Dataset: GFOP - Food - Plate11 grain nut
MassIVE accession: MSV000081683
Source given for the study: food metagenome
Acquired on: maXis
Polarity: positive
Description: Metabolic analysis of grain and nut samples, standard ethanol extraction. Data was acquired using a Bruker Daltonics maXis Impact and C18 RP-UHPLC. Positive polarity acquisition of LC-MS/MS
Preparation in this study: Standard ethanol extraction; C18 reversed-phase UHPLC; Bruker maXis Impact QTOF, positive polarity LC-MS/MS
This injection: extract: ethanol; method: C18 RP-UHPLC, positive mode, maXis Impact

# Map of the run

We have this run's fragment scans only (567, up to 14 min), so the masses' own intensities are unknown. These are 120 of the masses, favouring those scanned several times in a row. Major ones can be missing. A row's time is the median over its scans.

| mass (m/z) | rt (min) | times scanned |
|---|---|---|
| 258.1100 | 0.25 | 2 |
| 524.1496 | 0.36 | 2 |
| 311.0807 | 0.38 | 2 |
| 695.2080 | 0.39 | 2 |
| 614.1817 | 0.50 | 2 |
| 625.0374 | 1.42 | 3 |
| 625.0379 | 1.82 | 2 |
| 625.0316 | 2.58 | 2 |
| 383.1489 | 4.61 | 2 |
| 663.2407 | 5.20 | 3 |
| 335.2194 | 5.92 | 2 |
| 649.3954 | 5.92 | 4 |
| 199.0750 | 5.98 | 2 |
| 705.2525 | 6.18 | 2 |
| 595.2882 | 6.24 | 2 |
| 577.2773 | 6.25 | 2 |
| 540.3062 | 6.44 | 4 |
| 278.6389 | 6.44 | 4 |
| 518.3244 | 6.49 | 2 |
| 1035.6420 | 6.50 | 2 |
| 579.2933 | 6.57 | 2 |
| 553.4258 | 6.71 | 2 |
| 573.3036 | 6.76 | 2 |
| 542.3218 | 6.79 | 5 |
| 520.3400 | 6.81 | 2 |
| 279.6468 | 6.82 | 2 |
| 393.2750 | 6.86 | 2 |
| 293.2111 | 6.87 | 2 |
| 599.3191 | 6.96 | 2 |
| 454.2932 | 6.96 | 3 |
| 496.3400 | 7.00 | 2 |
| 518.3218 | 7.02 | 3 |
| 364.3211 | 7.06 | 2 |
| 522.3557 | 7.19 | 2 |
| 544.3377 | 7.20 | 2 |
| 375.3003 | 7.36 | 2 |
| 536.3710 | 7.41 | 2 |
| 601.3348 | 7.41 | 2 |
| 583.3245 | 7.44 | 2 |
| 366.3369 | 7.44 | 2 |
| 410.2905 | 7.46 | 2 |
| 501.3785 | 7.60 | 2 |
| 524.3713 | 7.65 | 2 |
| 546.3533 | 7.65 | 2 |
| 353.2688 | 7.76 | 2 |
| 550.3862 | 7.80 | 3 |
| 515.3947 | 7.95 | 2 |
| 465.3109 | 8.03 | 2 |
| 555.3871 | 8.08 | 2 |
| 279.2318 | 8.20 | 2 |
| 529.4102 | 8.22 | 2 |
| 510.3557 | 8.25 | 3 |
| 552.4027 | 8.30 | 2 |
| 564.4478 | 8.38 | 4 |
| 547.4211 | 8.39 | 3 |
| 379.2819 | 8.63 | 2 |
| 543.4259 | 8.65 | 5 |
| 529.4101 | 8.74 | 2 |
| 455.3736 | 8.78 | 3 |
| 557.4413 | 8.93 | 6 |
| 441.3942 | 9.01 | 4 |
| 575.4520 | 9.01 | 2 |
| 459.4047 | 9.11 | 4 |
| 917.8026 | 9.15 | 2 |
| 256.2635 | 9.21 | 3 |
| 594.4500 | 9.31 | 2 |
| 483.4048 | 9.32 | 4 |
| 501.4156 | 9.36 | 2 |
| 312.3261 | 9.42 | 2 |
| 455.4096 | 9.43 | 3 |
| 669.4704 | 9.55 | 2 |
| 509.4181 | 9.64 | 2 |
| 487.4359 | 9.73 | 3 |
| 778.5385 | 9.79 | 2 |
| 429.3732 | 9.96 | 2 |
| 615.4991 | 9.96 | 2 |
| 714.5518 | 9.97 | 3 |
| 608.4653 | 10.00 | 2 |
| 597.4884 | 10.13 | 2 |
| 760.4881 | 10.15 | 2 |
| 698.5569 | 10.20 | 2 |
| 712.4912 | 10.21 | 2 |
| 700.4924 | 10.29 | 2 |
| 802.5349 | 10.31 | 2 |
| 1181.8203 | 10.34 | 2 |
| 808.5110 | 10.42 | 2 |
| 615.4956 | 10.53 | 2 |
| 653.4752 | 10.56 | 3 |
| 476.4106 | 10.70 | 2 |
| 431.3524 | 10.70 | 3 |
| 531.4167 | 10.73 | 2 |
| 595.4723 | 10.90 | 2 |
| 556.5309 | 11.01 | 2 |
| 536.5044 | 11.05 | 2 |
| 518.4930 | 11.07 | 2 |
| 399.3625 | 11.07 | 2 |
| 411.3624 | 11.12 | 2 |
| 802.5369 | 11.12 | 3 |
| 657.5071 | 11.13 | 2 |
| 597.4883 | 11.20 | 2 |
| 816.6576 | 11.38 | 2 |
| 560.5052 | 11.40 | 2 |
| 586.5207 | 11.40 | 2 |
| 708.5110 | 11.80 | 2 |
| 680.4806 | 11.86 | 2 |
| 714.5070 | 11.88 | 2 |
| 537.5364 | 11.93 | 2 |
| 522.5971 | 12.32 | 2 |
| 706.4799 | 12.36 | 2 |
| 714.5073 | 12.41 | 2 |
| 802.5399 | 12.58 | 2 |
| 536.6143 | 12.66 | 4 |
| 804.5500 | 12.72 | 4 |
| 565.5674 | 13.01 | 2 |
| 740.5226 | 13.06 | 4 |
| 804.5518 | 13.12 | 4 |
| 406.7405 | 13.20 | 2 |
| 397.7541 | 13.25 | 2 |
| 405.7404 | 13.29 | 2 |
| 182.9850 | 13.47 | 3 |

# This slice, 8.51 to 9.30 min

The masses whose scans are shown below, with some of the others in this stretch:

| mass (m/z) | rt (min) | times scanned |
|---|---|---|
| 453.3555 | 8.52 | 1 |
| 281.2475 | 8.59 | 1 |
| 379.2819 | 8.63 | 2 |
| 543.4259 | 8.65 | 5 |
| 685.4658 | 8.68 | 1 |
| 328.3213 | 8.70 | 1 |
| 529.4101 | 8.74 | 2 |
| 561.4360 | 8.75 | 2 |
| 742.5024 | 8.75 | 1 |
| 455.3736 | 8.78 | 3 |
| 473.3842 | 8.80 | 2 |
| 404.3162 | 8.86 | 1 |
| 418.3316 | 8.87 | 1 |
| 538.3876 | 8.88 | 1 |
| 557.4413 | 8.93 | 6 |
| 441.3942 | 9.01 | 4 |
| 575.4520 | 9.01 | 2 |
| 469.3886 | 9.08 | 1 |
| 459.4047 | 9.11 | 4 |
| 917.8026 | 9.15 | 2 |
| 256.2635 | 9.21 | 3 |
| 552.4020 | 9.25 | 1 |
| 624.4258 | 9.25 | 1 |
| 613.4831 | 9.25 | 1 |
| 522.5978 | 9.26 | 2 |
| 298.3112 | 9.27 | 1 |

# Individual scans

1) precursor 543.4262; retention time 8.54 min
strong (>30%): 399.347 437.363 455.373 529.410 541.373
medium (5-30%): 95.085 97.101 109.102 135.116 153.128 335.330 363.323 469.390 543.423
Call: Candidate ion formulas, none certain: C31H59O7+, score 0.70. The first would be C31H58O7 as [M+H]+. Assuming C31H59O7+: fragments: 529.410 C30H57O7+, 469.390 C28H53O5+, 455.373 C27H51O5+, 437.363 C27H49O4+, 399.347 C24H47O4+, 335.330 C23H43O+, 153.128 C10H17O+, 135.116 C10H15+, 109.102 C8H13+, 97.101 C7H13+, 95.085 C7H11+. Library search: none.

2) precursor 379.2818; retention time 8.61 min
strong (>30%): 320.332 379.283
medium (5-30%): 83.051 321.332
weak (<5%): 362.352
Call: Ion formula C21H40NaO4+; adduct and structure open. This ion alone may not settle the call. Much of the strong signal is not assigned to this ion.

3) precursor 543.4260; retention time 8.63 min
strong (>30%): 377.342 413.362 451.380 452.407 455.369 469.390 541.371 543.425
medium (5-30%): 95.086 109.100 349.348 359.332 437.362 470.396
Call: Low-mass fragments fit 95.086 C7H11+. No formula scored well. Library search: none.

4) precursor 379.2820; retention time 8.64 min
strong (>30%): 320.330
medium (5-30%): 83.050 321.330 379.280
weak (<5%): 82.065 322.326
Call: Ion formula C21H40NaO4+; adduct and structure open. This ion alone may not settle the call. Much of the strong signal is not assigned to this ion.

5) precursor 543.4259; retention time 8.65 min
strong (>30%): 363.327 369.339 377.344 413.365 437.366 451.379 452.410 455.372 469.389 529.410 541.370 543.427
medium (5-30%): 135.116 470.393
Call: No formula scored well. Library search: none.

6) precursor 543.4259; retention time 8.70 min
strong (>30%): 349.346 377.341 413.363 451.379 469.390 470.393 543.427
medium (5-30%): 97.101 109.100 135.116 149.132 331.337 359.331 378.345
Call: Ion formula probably C31H59O7+. This ion alone may not settle the call.
Peak assignments:
- 97.101 C7H13+
- 109.100 C8H13+
- 135.116 C10H15+
- 149.132 C11H17+
- 349.346 C24H45O+
- 377.341 C25H45O2+
- 413.363 C25H49O4+
- 451.379 C28H51O4+ loss of C3H8O3
- 469.390 C28H53O5+ loss of C3H6O2
- 543.427 C31H59O7+ (precursor)

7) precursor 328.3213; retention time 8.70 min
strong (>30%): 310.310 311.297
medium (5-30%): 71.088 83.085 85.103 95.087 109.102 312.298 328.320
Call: Ion formula probably C20H42NO2+. The call may need more than this one scan.

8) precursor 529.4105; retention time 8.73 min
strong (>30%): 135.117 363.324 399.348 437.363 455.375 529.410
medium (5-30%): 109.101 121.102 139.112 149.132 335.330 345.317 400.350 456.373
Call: Ion formula probably C30H57O7+.

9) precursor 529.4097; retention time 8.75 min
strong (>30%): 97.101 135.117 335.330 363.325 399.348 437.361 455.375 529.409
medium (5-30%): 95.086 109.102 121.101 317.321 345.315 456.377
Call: Ion formula probably C30H57O7+.
Peak assignments:
- 95.086 C7H11+
- 97.101 C7H13+
- 109.102 C8H13+
- 121.101 C9H13+
- 135.117 C10H15+
- 317.321 C23H41+
- 335.330 C23H43O+
- 363.325 C24H43O2+
- 399.348 C24H47O4+
- 437.361 C27H49O4+ loss of C3H8O3
- 455.375 C27H51O5+ loss of C3H6O2
- 529.409 C30H57O7+ (precursor)

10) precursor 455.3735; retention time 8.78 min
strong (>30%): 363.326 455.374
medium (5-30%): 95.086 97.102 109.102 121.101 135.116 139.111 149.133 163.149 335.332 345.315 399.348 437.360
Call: Ion formula probably C27H51O5+.
Peak assignments:
- 95.086 C7H11+
- 97.102 C7H13+
- 109.102 C8H13+
- 121.101 C9H13+
- 135.116 C10H15+
- 139.111 C9H15O+
- 149.133 C11H17+
- 163.149 C12H19+
- 335.332 C23H43O+
- 345.315 C24H41O+
- 363.326 C24H43O2+ loss of C3H8O3
- 399.348 C24H47O4+ loss of C3H4O
- 455.374 C27H51O5+ (precursor)

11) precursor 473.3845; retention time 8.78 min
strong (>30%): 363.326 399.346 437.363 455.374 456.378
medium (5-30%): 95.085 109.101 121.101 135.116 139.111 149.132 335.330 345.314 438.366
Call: A weak lead: MG 24:1;O2, C27H52O6, [M+H]+.
Peak assignments:
- 95.085 C7H11+
- 109.101 C8H13+
- 121.101 C9H13+
- 135.116 C10H15+
- 139.111 C9H15O+
- 149.132 C11H17+
- 335.330 C23H43O+
- 345.314 C24H41O+
- 363.326 C24H43O2+
- 399.346 C24H47O4+ loss of C3H6O2
- 437.363 C27H49O4+ loss of 2 H2O
- 455.374 C27H51O5+ loss of H2O

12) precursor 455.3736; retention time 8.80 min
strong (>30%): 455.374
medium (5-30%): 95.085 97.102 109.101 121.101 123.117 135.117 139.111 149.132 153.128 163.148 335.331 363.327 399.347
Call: Comes out with scan 11, and together they fit one molecule, C27H52O6, as [M+H]+ there and [M+H-H2O]+ here. So this ion is probably C27H51O5+.
Peak assignments:
- 95.085 C7H11+
- 97.102 C7H13+
- 109.101 C8H13+
- 121.101 C9H13+
- 123.117 C9H15+
- 135.117 C10H15+
- 149.132 C11H17+
- 153.128 C10H17O+
- 163.148 C12H19+
- 335.331 C23H43O+
- 363.327 C24H43O2+ loss of C3H8O3
- 399.347 C24H47O4+ loss of C3H4O
- 455.374 C27H51O5+ (precursor)

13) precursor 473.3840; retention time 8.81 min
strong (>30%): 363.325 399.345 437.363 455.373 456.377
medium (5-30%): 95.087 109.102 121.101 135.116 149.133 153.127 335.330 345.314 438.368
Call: A weak lead: MG 24:1;O2, C27H52O6, [M+H]+.
Peak assignments:
- 109.102 C8H13+
- 121.101 C9H13+
- 135.116 C10H15+
- 149.133 C11H17+
- 153.127 C10H17O+
- 335.330 C23H43O+
- 363.325 C24H43O2+
- 437.363 C27H49O4+ loss of 2 H2O
- 455.373 C27H51O5+ loss of H2O

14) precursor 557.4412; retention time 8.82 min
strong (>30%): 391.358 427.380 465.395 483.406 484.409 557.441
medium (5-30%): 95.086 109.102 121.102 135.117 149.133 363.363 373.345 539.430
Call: Ion formula probably C32H61O7+.
Peak assignments:
- 95.086 C7H11+
- 109.102 C8H13+
- 121.102 C9H13+
- 135.117 C10H15+
- 149.133 C11H17+
- 363.363 C25H47O+
- 391.358 C26H47O2+
- 465.395 C29H53O4+ loss of C3H8O3
- 483.406 C29H55O5+ loss of C3H6O2
- 539.430 C32H59O6+ loss of H2O
- 557.441 C32H61O7+ (precursor)

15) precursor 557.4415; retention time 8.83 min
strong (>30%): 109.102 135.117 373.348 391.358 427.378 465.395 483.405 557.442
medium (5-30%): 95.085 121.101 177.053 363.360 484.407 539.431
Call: Ion formula probably C32H61O7+.
Peak assignments:
- 95.085 C7H11+
- 109.102 C8H13+
- 121.101 C9H13+
- 135.117 C10H15+
- 391.358 C26H47O2+
- 427.378 C26H51O4+
- 465.395 C29H53O4+ loss of C3H8O3
- 483.405 C29H55O5+ loss of C3H6O2
- 539.431 C32H59O6+ loss of H2O
- 557.442 C32H61O7+ (precursor)

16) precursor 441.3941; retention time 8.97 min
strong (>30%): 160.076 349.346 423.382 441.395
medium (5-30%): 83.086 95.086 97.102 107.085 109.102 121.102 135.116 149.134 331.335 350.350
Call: Ion formula C27H53O4+; adduct and structure open.
Peak assignments:
- 83.086 C6H11+
- 95.086 C7H11+
- 97.102 C7H13+
- 107.085 C8H11+
- 109.102 C8H13+
- 135.116 C10H15+
- 331.335 C24H43+
- 349.346 C24H45O+ loss of C3H8O3
- 423.382 C27H51O3+ loss of H2O
- 441.395 C27H53O4+ (precursor)

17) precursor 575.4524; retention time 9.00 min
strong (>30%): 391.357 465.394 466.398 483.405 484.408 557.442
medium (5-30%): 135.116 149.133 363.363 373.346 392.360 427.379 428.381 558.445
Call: Tentatively bis[(2S)-2,3-dihydroxypropyl] hexacosanedioate, O=C(CCCCCCCCCCCCCCCCCCCCCCCCC(=O)OCC(O)CO)OCC(O)CO or a related isomer (C32H62O8, [M+H]+). Class: Glycerolipids.
Peak assignments:
- 135.116 C10H15+
- 149.133 C11H17+
- 363.363 C25H47O+
- 427.379 C26H51O4+
- 465.394 C29H53O4+
- 483.405 C29H55O5+ loss of C3H8O3
- 557.442 C32H61O7+ loss of H2O

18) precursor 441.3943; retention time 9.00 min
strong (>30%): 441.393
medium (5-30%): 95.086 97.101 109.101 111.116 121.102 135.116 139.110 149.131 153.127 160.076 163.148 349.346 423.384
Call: Ion formula C27H53O4+; adduct and structure open. Class: Glycerolipids.
Peak assignments:
- 95.086 C7H11+
- 97.101 C7H13+
- 109.101 C8H13+
- 111.116 C8H15+
- 121.102 C9H13+
- 135.116 C10H15+
- 153.127 C10H17O+
- 163.148 C12H19+
- 349.346 C24H45O+ loss of C3H8O3
- 423.384 C27H51O3+ loss of H2O
- 441.393 C27H53O4+ (precursor)

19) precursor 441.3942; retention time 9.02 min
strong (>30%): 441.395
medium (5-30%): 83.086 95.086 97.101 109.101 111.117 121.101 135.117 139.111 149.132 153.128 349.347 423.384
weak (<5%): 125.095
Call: A weak lead: MG 24:1, C27H52O4, [M+H]+.
Peak assignments:
- 83.086 C6H11+
- 95.086 C7H11+
- 97.101 C7H13+
- 109.101 C8H13+
- 111.117 C8H15+
- 121.101 C9H13+
- 125.095 C8H13O+
- 135.117 C10H15+
- 139.111 C9H15O+
- 149.132 C11H17+
- 153.128 C10H17O+
- 349.347 C24H45O+ loss of C3H8O3
- 423.384 C27H51O3+ loss of H2O
- 441.395 C27H53O4+ (precursor)

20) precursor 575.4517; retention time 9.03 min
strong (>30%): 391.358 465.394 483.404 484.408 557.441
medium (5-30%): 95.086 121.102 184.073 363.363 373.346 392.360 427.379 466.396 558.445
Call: Tentatively bis[(2S)-2,3-dihydroxypropyl] hexacosanedioate, O=C(CCCCCCCCCCCCCCCCCCCCCCCCC(=O)OCC(O)CO)OCC(O)CO or a related isomer (C32H62O8, [M+H]+). Class: Glycerolipids.
Peak assignments:
- 95.086 C7H11+
- 121.102 C9H13+
- 363.363 C25H47O+
- 427.379 C26H51O4+
- 465.394 C29H53O4+
- 483.404 C29H55O5+ loss of C3H8O3
- 557.441 C32H61O7+ loss of H2O

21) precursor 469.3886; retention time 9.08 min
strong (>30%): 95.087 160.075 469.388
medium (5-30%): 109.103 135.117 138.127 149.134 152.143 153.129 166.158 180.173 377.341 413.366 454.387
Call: Low-mass fragments fit 152.143 C10H18N+, 135.117 C10H15+. No formula scored well. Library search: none.

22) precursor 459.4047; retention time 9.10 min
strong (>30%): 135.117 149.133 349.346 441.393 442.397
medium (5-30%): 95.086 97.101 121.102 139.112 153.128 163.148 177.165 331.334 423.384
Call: A weak lead: MG 24:0;O, C27H54O5, [M+H]+.
Peak assignments:
- 95.086 C7H11+
- 97.101 C7H13+
- 121.102 C9H13+
- 135.117 C10H15+
- 139.112 C9H15O+
- 149.133 C11H17+
- 153.128 C10H17O+
- 163.148 C12H19+
- 177.165 C13H21+
- 349.346 C24H45O+
- 423.384 C27H51O3+ loss of 2 H2O
- 441.393 C27H53O4+ loss of H2O

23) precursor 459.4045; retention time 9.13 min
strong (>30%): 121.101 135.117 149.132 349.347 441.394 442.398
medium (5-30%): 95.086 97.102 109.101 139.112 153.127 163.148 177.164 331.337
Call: A weak lead: MG 24:0;O, C27H54O5, [M+H]+.
Peak assignments:
- 95.086 C7H11+
- 97.102 C7H13+
- 109.101 C8H13+
- 121.101 C9H13+
- 135.117 C10H15+
- 139.112 C9H15O+
- 149.132 C11H17+
- 153.127 C10H17O+
- 163.148 C12H19+
- 177.164 C13H21+
- 331.337 C24H43+
- 349.347 C24H45O+
- 441.394 C27H53O4+ loss of H2O

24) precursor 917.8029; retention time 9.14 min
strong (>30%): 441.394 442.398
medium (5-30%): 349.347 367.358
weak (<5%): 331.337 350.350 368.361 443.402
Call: Comes out with scan 22, and the two masses fit one molecule, C27H54O5, as [M+H]+ there and [2M+H]+ here. So this ion is probably C54H109O10+.
Peak assignments:
- 349.347 C24H45O+
- 367.358 C24H47O2+
- 441.394 C27H53O4+

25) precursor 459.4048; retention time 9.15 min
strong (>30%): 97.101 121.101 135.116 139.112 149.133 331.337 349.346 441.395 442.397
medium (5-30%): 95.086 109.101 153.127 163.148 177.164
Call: A weak lead: MG 24:0;O, C27H54O5, [M+H]+.
Peak assignments:
- 95.086 C7H11+
- 97.101 C7H13+
- 109.101 C8H13+
- 121.101 C9H13+
- 135.116 C10H15+
- 139.112 C9H15O+
- 149.133 C11H17+
- 153.127 C10H17O+
- 163.148 C12H19+
- 177.164 C13H21+
- 331.337 C24H43+
- 349.346 C24H45O+
- 441.395 C27H53O4+ loss of H2O

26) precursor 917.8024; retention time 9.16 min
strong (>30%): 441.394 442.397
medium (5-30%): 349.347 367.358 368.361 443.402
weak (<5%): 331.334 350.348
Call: Elutes with scan 22, and together they fit one molecule, C27H54O5, as [M+H]+ there and [2M+H]+ here. The ion is then C54H109O10+.
Peak assignments:
- 349.347 C24H45O+
- 367.358 C24H47O2+
- 441.394 C27H53O4+

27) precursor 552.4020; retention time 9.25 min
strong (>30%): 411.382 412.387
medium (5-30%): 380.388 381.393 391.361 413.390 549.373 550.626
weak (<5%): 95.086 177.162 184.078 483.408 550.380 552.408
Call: Lipid: LPE 23:0 (C28H58NO7P, [M+H]+).
Peak assignments:
- 95.086 C7H11+
- 380.388 C25H50NO+
- 411.382 C26H51O3+
- 552.408 C28H59NO7P+ (precursor)

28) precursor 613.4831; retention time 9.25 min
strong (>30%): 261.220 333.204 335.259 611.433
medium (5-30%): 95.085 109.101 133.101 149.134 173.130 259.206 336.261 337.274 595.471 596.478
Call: Ion formula C39H65O5+; adduct and structure open. A better scan would help confirm this.

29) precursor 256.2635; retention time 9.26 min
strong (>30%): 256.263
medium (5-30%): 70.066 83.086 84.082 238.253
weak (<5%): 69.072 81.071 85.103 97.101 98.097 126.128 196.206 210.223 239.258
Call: Ion C16H34NO+, likely [M+H]+ of C16H33NO; structure open.
Peak assignments:
- 70.066 C4H8N+
- 83.086 C6H11+
- 97.101 C7H13+
- 98.097 C6H12N+
- 126.128 C8H16N+
- 196.206 C13H26N+ loss of C3H8O
- 238.253 C16H32N+ loss of H2O
- 256.263 C16H34NO+ (precursor)

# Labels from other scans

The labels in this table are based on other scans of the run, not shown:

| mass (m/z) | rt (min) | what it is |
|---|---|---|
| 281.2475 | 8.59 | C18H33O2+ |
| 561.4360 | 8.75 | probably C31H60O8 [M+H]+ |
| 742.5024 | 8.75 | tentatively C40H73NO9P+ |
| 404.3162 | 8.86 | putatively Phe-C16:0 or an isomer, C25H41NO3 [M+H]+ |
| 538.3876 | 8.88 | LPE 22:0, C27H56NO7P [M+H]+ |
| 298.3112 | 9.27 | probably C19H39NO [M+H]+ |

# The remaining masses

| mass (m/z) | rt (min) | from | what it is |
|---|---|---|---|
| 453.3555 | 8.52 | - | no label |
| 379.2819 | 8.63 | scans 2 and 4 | probably C21H40NaO4+ (the spectrum may be mixed) |
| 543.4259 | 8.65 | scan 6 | tentatively C31H59O7+ |
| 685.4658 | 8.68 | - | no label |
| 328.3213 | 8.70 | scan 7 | tentatively C20H42NO2+ |
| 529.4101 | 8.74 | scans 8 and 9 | tentatively C30H57O7+ |
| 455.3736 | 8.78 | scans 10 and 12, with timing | probably [M+H-H2O]+ of the molecule that gives 473.3842 (tentatively MG 24:1;O2) |
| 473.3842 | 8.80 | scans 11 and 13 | tentatively MG 24:1;O2, C27H52O6 [M+H]+ |
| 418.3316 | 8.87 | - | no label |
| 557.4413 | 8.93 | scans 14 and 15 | tentatively C32H61O7+ |
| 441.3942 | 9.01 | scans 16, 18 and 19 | tentatively MG 24:1, C27H52O4 [M+H]+ |
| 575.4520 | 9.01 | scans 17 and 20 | tentatively bis[(2S)-2,3-dihydroxypropyl] hexacosanedioate or an isomer, C32H62O8 [M+H]+ |
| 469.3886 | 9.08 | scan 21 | no label |
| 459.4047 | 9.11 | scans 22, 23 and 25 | tentatively MG 24:0;O, C27H54O5 [M+H]+ |
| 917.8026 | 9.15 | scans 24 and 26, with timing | probably [2M+H]+ of the molecule that gives 459.4047 (tentatively MG 24:0;O) |
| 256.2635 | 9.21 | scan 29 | probably C16H33NO [M+H]+ |
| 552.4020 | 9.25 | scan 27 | LPE 23:0, C28H58NO7P [M+H]+ |
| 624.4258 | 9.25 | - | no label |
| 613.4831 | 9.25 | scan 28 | probably C39H65O5+ |
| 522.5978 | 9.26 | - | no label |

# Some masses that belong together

- At 8.80 min, 2 masses probably come from one molecule, tentatively MG 24:1;O2 (C27H52O6): 473.3842 [M+H]+ and 455.3736 [M+H-H2O]+.
- At 9.11 min, 2 masses probably come from one molecule, tentatively MG 24:0;O (C27H54O5): 459.4047 [M+H]+ and 917.8026 [2M+H]+.